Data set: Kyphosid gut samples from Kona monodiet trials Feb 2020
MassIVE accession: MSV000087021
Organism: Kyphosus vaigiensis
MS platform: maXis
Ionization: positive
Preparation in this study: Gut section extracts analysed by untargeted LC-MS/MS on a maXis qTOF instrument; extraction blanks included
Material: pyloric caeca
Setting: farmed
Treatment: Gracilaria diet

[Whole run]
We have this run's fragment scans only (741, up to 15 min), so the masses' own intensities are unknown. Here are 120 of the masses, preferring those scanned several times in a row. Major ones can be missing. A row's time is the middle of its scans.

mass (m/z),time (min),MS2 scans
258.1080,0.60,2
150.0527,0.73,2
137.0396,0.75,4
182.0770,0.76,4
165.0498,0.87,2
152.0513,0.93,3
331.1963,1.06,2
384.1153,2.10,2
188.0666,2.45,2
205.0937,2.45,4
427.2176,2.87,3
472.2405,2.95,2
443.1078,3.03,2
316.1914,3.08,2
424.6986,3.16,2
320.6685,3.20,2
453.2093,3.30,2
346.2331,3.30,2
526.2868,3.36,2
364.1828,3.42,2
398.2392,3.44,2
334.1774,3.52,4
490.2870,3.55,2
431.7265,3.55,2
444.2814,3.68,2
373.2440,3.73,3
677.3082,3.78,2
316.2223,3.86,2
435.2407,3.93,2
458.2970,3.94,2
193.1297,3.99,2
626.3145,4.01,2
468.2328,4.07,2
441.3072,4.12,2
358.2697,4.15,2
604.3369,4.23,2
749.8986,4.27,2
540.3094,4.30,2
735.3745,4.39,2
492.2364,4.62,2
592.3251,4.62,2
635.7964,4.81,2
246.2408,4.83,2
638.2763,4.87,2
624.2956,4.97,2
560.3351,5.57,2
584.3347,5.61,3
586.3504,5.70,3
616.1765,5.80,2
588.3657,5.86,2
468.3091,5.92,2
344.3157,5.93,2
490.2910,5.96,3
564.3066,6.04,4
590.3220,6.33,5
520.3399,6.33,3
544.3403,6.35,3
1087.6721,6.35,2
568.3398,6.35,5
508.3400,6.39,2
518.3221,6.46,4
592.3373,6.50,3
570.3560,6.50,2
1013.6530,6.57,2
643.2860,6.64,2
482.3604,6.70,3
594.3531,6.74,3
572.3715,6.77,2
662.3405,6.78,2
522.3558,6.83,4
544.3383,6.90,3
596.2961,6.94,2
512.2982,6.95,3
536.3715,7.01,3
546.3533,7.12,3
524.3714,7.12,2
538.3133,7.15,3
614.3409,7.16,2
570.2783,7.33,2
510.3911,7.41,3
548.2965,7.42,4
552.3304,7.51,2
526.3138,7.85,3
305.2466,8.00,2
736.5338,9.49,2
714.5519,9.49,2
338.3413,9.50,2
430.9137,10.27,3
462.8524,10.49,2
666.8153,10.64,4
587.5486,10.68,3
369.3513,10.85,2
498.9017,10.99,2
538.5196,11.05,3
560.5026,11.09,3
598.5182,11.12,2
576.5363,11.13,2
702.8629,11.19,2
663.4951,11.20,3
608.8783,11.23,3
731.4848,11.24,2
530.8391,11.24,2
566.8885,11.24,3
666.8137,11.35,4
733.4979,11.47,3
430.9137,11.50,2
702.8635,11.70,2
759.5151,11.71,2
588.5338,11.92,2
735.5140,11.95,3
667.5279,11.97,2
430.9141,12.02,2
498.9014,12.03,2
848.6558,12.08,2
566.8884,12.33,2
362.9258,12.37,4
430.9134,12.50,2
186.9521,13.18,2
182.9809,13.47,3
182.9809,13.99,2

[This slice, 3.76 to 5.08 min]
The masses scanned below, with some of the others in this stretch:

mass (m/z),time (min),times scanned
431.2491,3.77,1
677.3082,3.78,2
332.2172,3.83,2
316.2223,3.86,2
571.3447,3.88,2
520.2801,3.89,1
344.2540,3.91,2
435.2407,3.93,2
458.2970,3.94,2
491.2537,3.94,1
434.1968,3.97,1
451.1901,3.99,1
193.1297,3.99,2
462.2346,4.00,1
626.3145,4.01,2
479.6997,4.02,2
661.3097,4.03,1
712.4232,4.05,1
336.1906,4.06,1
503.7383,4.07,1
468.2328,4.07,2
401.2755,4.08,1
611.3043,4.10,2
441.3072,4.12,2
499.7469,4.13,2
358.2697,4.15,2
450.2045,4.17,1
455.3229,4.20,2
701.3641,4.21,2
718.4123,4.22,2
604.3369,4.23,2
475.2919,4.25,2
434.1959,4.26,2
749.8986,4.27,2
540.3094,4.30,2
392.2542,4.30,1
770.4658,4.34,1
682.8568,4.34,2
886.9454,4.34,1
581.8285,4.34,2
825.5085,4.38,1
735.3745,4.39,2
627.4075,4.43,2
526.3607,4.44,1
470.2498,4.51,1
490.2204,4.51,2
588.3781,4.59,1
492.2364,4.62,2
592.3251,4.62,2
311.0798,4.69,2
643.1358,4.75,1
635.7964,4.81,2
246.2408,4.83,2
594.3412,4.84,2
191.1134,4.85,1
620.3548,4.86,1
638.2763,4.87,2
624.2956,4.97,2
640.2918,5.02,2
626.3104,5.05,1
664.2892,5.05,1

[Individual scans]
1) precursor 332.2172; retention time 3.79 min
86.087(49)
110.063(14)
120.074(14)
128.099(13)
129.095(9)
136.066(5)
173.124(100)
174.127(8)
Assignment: Best ion formula, uncertain: C15H30N3O5+. A better scan would help confirm this. Much of the strong signal is not assigned to this ion.

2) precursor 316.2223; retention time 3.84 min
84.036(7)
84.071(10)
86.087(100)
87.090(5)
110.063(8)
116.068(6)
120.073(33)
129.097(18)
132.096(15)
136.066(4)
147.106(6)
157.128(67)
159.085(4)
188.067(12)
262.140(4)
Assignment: Best ion formula, uncertain: C15H30N3O4+. A better scan would help confirm this. Much of the strong signal is not assigned to this ion.

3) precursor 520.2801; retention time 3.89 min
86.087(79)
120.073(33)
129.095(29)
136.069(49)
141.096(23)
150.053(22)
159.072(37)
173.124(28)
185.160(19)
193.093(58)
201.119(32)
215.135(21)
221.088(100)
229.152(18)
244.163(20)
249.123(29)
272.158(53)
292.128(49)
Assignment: Best ion formula, uncertain: C25H38N5O7+. A better scan would help confirm this.

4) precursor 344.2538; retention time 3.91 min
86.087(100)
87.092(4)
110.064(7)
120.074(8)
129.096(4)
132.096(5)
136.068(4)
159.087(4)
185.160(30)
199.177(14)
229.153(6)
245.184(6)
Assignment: Best ion formula, uncertain: C17H34N3O4+. A better scan would help confirm this. Much of the strong signal is not assigned to this ion.

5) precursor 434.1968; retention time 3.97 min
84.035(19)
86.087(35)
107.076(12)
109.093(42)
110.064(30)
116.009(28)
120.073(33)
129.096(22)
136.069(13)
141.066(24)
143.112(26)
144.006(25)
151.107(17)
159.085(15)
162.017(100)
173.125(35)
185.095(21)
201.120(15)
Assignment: Best ion formula, uncertain: C18H32N3O7S+. A better scan would help confirm this.

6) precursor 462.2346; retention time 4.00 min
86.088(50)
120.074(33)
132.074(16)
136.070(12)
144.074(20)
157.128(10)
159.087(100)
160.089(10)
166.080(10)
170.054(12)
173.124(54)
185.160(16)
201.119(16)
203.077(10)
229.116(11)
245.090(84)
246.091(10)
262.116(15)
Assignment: Best ion formula, uncertain: C22H32N5O6+.

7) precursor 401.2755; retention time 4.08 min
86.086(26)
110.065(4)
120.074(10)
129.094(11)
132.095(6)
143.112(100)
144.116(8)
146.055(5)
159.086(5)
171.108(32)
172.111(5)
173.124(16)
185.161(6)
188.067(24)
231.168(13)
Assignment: Best ion formula, uncertain: C19H37N4O5+. A better scan would help confirm this. Much of the strong signal is not assigned to this ion.

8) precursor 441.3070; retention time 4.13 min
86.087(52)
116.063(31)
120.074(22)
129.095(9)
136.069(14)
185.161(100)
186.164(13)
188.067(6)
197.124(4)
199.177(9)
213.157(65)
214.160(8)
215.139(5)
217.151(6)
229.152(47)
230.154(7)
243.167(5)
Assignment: Composition C22H41N4O5+; not identified further. A better scan would help confirm this. Much of the strong signal is not assigned to this ion.

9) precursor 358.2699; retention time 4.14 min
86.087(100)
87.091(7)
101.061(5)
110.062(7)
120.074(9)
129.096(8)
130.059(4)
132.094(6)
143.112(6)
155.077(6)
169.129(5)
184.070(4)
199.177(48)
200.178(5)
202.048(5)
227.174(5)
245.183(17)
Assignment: Composition C18H36N3O4+; not identified further. A better scan would help confirm this. Much of the strong signal is not assigned to this ion.

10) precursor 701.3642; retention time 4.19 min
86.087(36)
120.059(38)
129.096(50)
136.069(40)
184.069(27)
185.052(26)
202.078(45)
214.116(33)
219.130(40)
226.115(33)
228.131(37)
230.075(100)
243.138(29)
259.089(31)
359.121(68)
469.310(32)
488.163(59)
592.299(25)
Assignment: Formula candidates: C41H48F3N4O3+ 0.42; C44H47F2N4O2+ 0.36.

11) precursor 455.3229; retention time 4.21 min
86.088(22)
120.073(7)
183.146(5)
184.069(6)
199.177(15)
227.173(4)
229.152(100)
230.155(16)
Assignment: Composition C23H43N4O5+; not identified further. Much of the strong signal is not assigned to this ion.

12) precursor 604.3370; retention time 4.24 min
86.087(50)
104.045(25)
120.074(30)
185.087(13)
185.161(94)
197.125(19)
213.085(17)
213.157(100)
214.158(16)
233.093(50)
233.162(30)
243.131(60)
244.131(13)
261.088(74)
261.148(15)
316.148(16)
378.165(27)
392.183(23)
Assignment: Likely formula C27H49N5O8S ([M+H]+, ion C27H50N5O8S+). Confidence 0.79.
Annotated peaks:
  378.165 C10H28N5O8S+
  316.148 C17H22N3OS+
  261.148 C16H21O3+
  261.088 C13H13N2O4+
  243.131 C9H17N5O3+•
  233.093 C12H13N2O3+
  197.125 C5H17N4O4+

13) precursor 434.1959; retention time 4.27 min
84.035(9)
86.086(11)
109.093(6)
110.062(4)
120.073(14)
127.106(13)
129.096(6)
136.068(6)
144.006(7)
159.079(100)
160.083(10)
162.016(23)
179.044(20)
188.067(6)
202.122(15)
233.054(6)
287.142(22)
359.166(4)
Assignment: Likely formula C18H31N3O7S ([M+H]+, ion C18H32N3O7S+). Confidence 0.88. Likely class: Carboxylic acids and derivatives. A better scan would help confirm this.
Candidates for C18H31N3O7S [M+H]+, with the chance of each:
  CCCCCC(=O)CCSCC(NC(=O)CCC(N)C(=O)O)C(=O)NCC(=O)O (in silico), p=18%
  something else, p=82%
Annotated peaks:
  287.142 C13H23N2O3S+
  202.122 C13H16NO+
  188.067 C6H10N3O4+
  159.079 C9H9N3+•

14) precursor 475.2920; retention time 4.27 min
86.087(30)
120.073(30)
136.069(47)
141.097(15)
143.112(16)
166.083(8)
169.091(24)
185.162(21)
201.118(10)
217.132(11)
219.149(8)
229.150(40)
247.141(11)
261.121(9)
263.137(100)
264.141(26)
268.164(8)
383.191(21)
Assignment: Composition C25H39N4O5+; not identified further. A better scan would help confirm this. Much of the strong signal is not assigned to this ion.

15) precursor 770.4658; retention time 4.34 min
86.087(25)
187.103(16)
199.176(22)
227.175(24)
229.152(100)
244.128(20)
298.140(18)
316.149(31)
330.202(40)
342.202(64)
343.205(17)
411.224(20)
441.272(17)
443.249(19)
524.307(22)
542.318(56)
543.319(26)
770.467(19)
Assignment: Best ion formula, uncertain: C36H64N7O11+. Confidence 0.69.
Annotated peaks:
  770.467 C36H64N7O11+ (precursor)
  542.318 C25H44N5O8+
  441.272 C21H37N4O6+
  227.175 C12H23N2O2+

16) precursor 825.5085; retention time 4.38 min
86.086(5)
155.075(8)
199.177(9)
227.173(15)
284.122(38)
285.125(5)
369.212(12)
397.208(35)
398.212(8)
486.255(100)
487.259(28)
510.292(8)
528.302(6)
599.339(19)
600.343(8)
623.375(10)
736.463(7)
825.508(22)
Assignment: Best ion formula, uncertain: C39H69N8O11+. Confidence 0.76.
Annotated peaks:
  825.508 C39H69N8O11+ (precursor)
  528.302 C24H42N5O8+
  486.255 C21H36N5O8+
  227.173 C8H19N8+

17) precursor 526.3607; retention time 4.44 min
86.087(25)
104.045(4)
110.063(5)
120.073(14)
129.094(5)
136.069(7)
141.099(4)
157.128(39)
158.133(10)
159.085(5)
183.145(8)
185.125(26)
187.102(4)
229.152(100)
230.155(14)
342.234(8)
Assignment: Best ion formula, uncertain: C26H48N5O6+.

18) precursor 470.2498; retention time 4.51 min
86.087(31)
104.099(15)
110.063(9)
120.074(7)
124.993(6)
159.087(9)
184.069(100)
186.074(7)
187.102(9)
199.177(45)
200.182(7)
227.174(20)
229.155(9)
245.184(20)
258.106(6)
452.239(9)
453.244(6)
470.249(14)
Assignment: Best ion formula, uncertain: C20H41NO9P+. A better scan would help confirm this. Much of the strong signal is not assigned to this ion.

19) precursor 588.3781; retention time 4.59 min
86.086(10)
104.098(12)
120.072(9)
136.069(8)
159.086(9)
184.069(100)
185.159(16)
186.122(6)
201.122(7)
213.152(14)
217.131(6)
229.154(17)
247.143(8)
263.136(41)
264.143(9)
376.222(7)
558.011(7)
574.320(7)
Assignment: Best ion formula, uncertain: C31H50N5O6+. A better scan would help confirm this. Confidence 0.73.
Annotated peaks:
  376.222 C20H30N3O4+
  263.136 C9H19N4O5+
  247.143 C14H19N2O2+
  213.152 C15H19N+•

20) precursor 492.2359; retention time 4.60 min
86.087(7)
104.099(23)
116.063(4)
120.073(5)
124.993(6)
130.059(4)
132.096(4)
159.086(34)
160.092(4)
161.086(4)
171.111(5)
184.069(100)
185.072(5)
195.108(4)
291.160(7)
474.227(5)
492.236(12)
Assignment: Best ion formula, uncertain: C20H40NNaO9P+. This ion alone may not settle the call.

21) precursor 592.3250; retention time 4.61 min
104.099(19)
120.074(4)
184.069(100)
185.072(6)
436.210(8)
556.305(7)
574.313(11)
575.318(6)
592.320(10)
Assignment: Best ion formula, uncertain: C28H51NO10P+.

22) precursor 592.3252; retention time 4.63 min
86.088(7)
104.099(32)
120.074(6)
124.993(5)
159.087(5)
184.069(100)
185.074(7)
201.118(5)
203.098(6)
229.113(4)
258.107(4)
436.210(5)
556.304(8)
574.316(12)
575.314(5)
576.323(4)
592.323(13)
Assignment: Best ion formula, uncertain: C28H51NO10P+.

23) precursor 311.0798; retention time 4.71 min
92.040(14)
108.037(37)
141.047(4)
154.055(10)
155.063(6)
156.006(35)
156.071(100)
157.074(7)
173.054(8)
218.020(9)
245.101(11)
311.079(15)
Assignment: [M+H]+ of C12H14N4O4S; probably Sulfadimethoxine, COc1cc(NS(=O)(=O)c2ccc(N)cc2)nc(OC)n1 or a near isomer. Confidence 0.73.
Candidates for C12H14N4O4S [M+H]+, with the chance of each:
  Sulfadimethoxine, COc1cc(NS(=O)(=O)c2ccc(N)cc2)nc(OC)n1, p=24%
  Sulfadoxine, COc1ncnc(NS(=O)(=O)c2ccc(N)cc2)c1OC, p=11%
  sulphamoprine, COc1cc(OC)nc(NS(=O)(=O)c2ccc(N)cc2)n1, p=3%
  something else, p=62%
Annotated peaks:
  311.079 C12H15N4O4S+ (precursor)
  155.063 C7H11N2S+
  141.047 C6H9N2S+

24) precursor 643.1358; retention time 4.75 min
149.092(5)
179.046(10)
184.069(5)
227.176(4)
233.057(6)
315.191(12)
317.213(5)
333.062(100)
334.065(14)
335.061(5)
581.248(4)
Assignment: Comes out with scan 23, and together they fit one molecule, C12H14N4O4S, as [M+H]+ there and [2M+Na]+ here. So this ion is probably C24H28N8NaO8S2+.
Annotated peaks:
  227.176 C12H23N2O2+
  149.092 C5H13N2O3+

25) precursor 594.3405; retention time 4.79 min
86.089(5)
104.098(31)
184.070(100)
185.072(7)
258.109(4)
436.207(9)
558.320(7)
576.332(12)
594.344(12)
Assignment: Best ion formula, uncertain: C28H53NO10P+.

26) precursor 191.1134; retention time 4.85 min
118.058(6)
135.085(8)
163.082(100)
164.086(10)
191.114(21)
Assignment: Precursor loses C2H4 to 163.082. Formula candidates: C6H15N4O3+ 0.10.

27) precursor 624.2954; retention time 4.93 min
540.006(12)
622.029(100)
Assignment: Best ion formula, uncertain: C30H46N3O9S+. A better scan would help confirm this. Much of the strong signal is not assigned to this ion.

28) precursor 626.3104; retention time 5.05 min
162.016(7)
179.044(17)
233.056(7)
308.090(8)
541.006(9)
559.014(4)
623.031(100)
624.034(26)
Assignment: Best ion formula, uncertain: C30H48N3O9S+. Much of the strong signal is not assigned to this ion.

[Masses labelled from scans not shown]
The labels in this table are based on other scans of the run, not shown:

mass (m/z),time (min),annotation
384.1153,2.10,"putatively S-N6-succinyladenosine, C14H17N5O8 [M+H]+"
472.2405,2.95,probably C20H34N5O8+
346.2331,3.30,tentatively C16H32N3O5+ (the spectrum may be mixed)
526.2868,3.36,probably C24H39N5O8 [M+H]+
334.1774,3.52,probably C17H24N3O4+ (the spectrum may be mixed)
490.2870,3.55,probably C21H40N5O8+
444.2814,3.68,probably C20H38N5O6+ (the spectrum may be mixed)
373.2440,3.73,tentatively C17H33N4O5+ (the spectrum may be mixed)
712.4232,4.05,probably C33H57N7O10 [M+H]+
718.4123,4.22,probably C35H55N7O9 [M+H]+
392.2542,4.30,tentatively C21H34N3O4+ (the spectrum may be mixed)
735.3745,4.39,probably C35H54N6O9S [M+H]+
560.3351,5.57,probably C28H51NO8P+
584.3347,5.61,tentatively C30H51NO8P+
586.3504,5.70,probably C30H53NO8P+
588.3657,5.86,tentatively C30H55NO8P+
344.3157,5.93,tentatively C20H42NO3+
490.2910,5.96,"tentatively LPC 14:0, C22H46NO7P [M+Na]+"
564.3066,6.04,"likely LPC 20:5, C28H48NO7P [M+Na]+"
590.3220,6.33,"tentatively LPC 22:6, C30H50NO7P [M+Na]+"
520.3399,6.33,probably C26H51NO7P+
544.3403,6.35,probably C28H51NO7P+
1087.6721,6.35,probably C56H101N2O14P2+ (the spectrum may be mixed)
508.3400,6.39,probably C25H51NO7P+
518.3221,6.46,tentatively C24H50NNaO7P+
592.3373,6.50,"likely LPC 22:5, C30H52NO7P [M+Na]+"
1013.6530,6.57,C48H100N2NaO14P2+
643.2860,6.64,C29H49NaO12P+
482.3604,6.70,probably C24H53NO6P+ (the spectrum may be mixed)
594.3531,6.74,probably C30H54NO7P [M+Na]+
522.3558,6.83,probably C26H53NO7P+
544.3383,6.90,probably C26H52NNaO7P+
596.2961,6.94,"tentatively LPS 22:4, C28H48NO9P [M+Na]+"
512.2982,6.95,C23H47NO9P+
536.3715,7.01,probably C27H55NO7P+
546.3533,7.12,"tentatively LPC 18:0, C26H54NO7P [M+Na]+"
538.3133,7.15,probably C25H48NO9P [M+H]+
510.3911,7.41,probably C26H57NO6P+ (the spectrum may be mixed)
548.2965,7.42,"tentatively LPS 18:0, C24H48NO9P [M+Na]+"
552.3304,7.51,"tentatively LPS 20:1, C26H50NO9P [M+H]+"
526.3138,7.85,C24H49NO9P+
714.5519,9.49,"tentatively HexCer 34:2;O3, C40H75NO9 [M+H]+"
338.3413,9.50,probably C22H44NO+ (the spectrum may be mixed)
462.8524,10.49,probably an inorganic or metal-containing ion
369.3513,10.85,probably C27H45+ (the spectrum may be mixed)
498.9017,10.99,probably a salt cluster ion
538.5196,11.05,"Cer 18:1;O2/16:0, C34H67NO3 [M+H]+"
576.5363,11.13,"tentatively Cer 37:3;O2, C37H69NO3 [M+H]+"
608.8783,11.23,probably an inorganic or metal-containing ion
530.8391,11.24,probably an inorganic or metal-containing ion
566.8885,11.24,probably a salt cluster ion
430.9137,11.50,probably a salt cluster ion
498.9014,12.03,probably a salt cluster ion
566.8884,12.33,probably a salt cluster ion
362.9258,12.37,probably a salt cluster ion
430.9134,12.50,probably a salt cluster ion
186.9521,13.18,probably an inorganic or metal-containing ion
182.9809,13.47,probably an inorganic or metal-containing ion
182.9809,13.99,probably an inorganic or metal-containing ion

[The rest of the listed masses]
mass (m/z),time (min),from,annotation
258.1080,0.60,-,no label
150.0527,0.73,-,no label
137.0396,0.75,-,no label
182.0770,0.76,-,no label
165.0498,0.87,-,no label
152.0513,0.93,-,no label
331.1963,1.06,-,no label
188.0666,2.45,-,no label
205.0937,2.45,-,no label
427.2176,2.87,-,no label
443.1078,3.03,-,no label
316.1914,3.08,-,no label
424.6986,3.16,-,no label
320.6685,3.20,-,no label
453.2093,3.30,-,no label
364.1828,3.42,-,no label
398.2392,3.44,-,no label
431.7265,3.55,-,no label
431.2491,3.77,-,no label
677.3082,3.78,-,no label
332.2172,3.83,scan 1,tentatively C15H30N3O5+ (the spectrum may be mixed)
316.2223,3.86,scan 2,tentatively C15H30N3O4+ (the spectrum may be mixed)
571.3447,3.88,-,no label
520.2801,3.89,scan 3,tentatively C25H38N5O7+
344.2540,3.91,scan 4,tentatively C17H34N3O4+ (the spectrum may be mixed)
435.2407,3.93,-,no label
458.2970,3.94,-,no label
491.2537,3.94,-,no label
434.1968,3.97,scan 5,tentatively C18H32N3O7S+
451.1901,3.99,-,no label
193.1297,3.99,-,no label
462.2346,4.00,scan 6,tentatively C22H32N5O6+
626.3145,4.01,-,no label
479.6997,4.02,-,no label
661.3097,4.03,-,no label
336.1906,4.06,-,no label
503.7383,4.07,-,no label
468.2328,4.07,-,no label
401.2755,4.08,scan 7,tentatively C19H37N4O5+ (the spectrum may be mixed)
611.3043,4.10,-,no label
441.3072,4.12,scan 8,probably C22H41N4O5+ (the spectrum may be mixed)
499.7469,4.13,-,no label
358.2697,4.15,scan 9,probably C18H36N3O4+ (the spectrum may be mixed)
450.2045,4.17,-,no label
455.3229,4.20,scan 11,probably C23H43N4O5+ (the spectrum may be mixed)
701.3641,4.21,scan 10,no label
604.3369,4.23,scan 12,probably C27H49N5O8S [M+H]+
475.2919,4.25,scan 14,probably C25H39N4O5+ (the spectrum may be mixed)
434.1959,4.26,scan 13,probably C18H31N3O7S [M+H]+
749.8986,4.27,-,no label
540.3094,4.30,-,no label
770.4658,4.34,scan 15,tentatively C36H64N7O11+
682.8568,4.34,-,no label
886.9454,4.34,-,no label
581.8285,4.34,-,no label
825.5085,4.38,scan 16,tentatively C39H69N8O11+
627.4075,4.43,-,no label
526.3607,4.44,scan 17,tentatively C26H48N5O6+
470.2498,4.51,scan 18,tentatively C20H41NO9P+ (the spectrum may be mixed)
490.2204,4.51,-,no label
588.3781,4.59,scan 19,tentatively C31H50N5O6+
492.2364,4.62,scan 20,tentatively C20H40NNaO9P+
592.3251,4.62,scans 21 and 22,tentatively C28H51NO10P+
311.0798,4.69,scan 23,"likely Sulfadimethoxine or an isomer, C12H14N4O4S [M+H]+, often an added standard"
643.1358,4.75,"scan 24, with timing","probably [2M+Na]+ of the molecule that gives 311.0798 (likely Sulfadimethoxine or an isomer), often an added standard"
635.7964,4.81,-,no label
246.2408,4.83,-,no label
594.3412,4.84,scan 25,tentatively C28H53NO10P+
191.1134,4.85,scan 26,no label
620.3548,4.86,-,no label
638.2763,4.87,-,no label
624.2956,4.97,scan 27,tentatively C30H46N3O9S+ (the spectrum may be mixed)
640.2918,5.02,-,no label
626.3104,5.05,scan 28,tentatively C30H48N3O9S+ (the spectrum may be mixed)
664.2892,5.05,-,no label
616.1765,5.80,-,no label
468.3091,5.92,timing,probably [M+H]+ of the molecule that gives 490.2910 (tentatively LPC 14:0)
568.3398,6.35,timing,probably [M+H]+ of the molecule that gives 590.3220 (tentatively LPC 22:6)
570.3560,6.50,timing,probably [M+H]+ of the molecule that gives 592.3373 (likely LPC 22:5)
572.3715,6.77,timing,probably [M+H]+ of the molecule that gives 594.3531 (C30H54NO7P)
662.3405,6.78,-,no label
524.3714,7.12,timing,probably [M+H]+ of the molecule that gives 546.3533 (tentatively LPC 18:0)
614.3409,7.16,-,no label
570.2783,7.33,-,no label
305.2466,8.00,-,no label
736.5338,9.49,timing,probably [M+Na]+ of the molecule that gives 714.5519 (tentatively HexCer 34:2;O3)
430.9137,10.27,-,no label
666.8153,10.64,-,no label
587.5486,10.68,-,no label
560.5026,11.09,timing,probably [M+Na]+ of the molecule that gives 538.5196 (Cer 18:1;O2/16:0)
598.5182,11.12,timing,probably [M+Na]+ of the molecule that gives 576.5363 (tentatively Cer 37:3;O2)
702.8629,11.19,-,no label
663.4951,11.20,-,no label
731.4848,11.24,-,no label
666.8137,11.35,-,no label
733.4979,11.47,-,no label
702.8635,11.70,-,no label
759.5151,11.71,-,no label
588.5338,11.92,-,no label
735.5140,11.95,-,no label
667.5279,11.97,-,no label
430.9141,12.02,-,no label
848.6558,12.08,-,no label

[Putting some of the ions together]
- At 4.69 min, 2 masses probably come from one molecule, likely Sulfadimethoxine or an isomer (C12H14N4O4S), often an added standard: 311.0798 [M+H]+ and 643.1358 [2M+Na]+.
- At 5.96 min, 2 masses probably come from one molecule, tentatively LPC 14:0 (C22H46NO7P): 490.2910 [M+Na]+ and 468.3091 [M+H]+.
- At 6.33 min, 2 masses probably come from one molecule, tentatively LPC 22:6 (C30H50NO7P): 590.3220 [M+Na]+ and 568.3398 [M+H]+.
- At 6.50 min, 2 masses probably come from one molecule, likely LPC 22:5 (C30H52NO7P): 592.3373 [M+Na]+ and 570.3560 [M+H]+.
- At 6.74 min, 2 masses probably come from one molecule, C30H54NO7P: 594.3531 [M+Na]+ and 572.3715 [M+H]+.
- At 7.12 min, 2 masses probably come from one molecule, tentatively LPC 18:0 (C26H54NO7P): 546.3533 [M+Na]+ and 524.3714 [M+H]+.
- At 9.49 min, 2 masses probably come from one molecule, tentatively HexCer 34:2;O3 (C40H75NO9): 714.5519 [M+H]+ and 736.5338 [M+Na]+.
- At 11.05 min, 2 masses probably come from one molecule, Cer 18:1;O2/16:0 (C34H67NO3): 538.5196 [M+H]+ and 560.5026 [M+Na]+.
- At 11.13 min, 2 masses probably come from one molecule, tentatively Cer 37:3;O2 (C37H69NO3): 576.5363 [M+H]+ and 598.5182 [M+Na]+.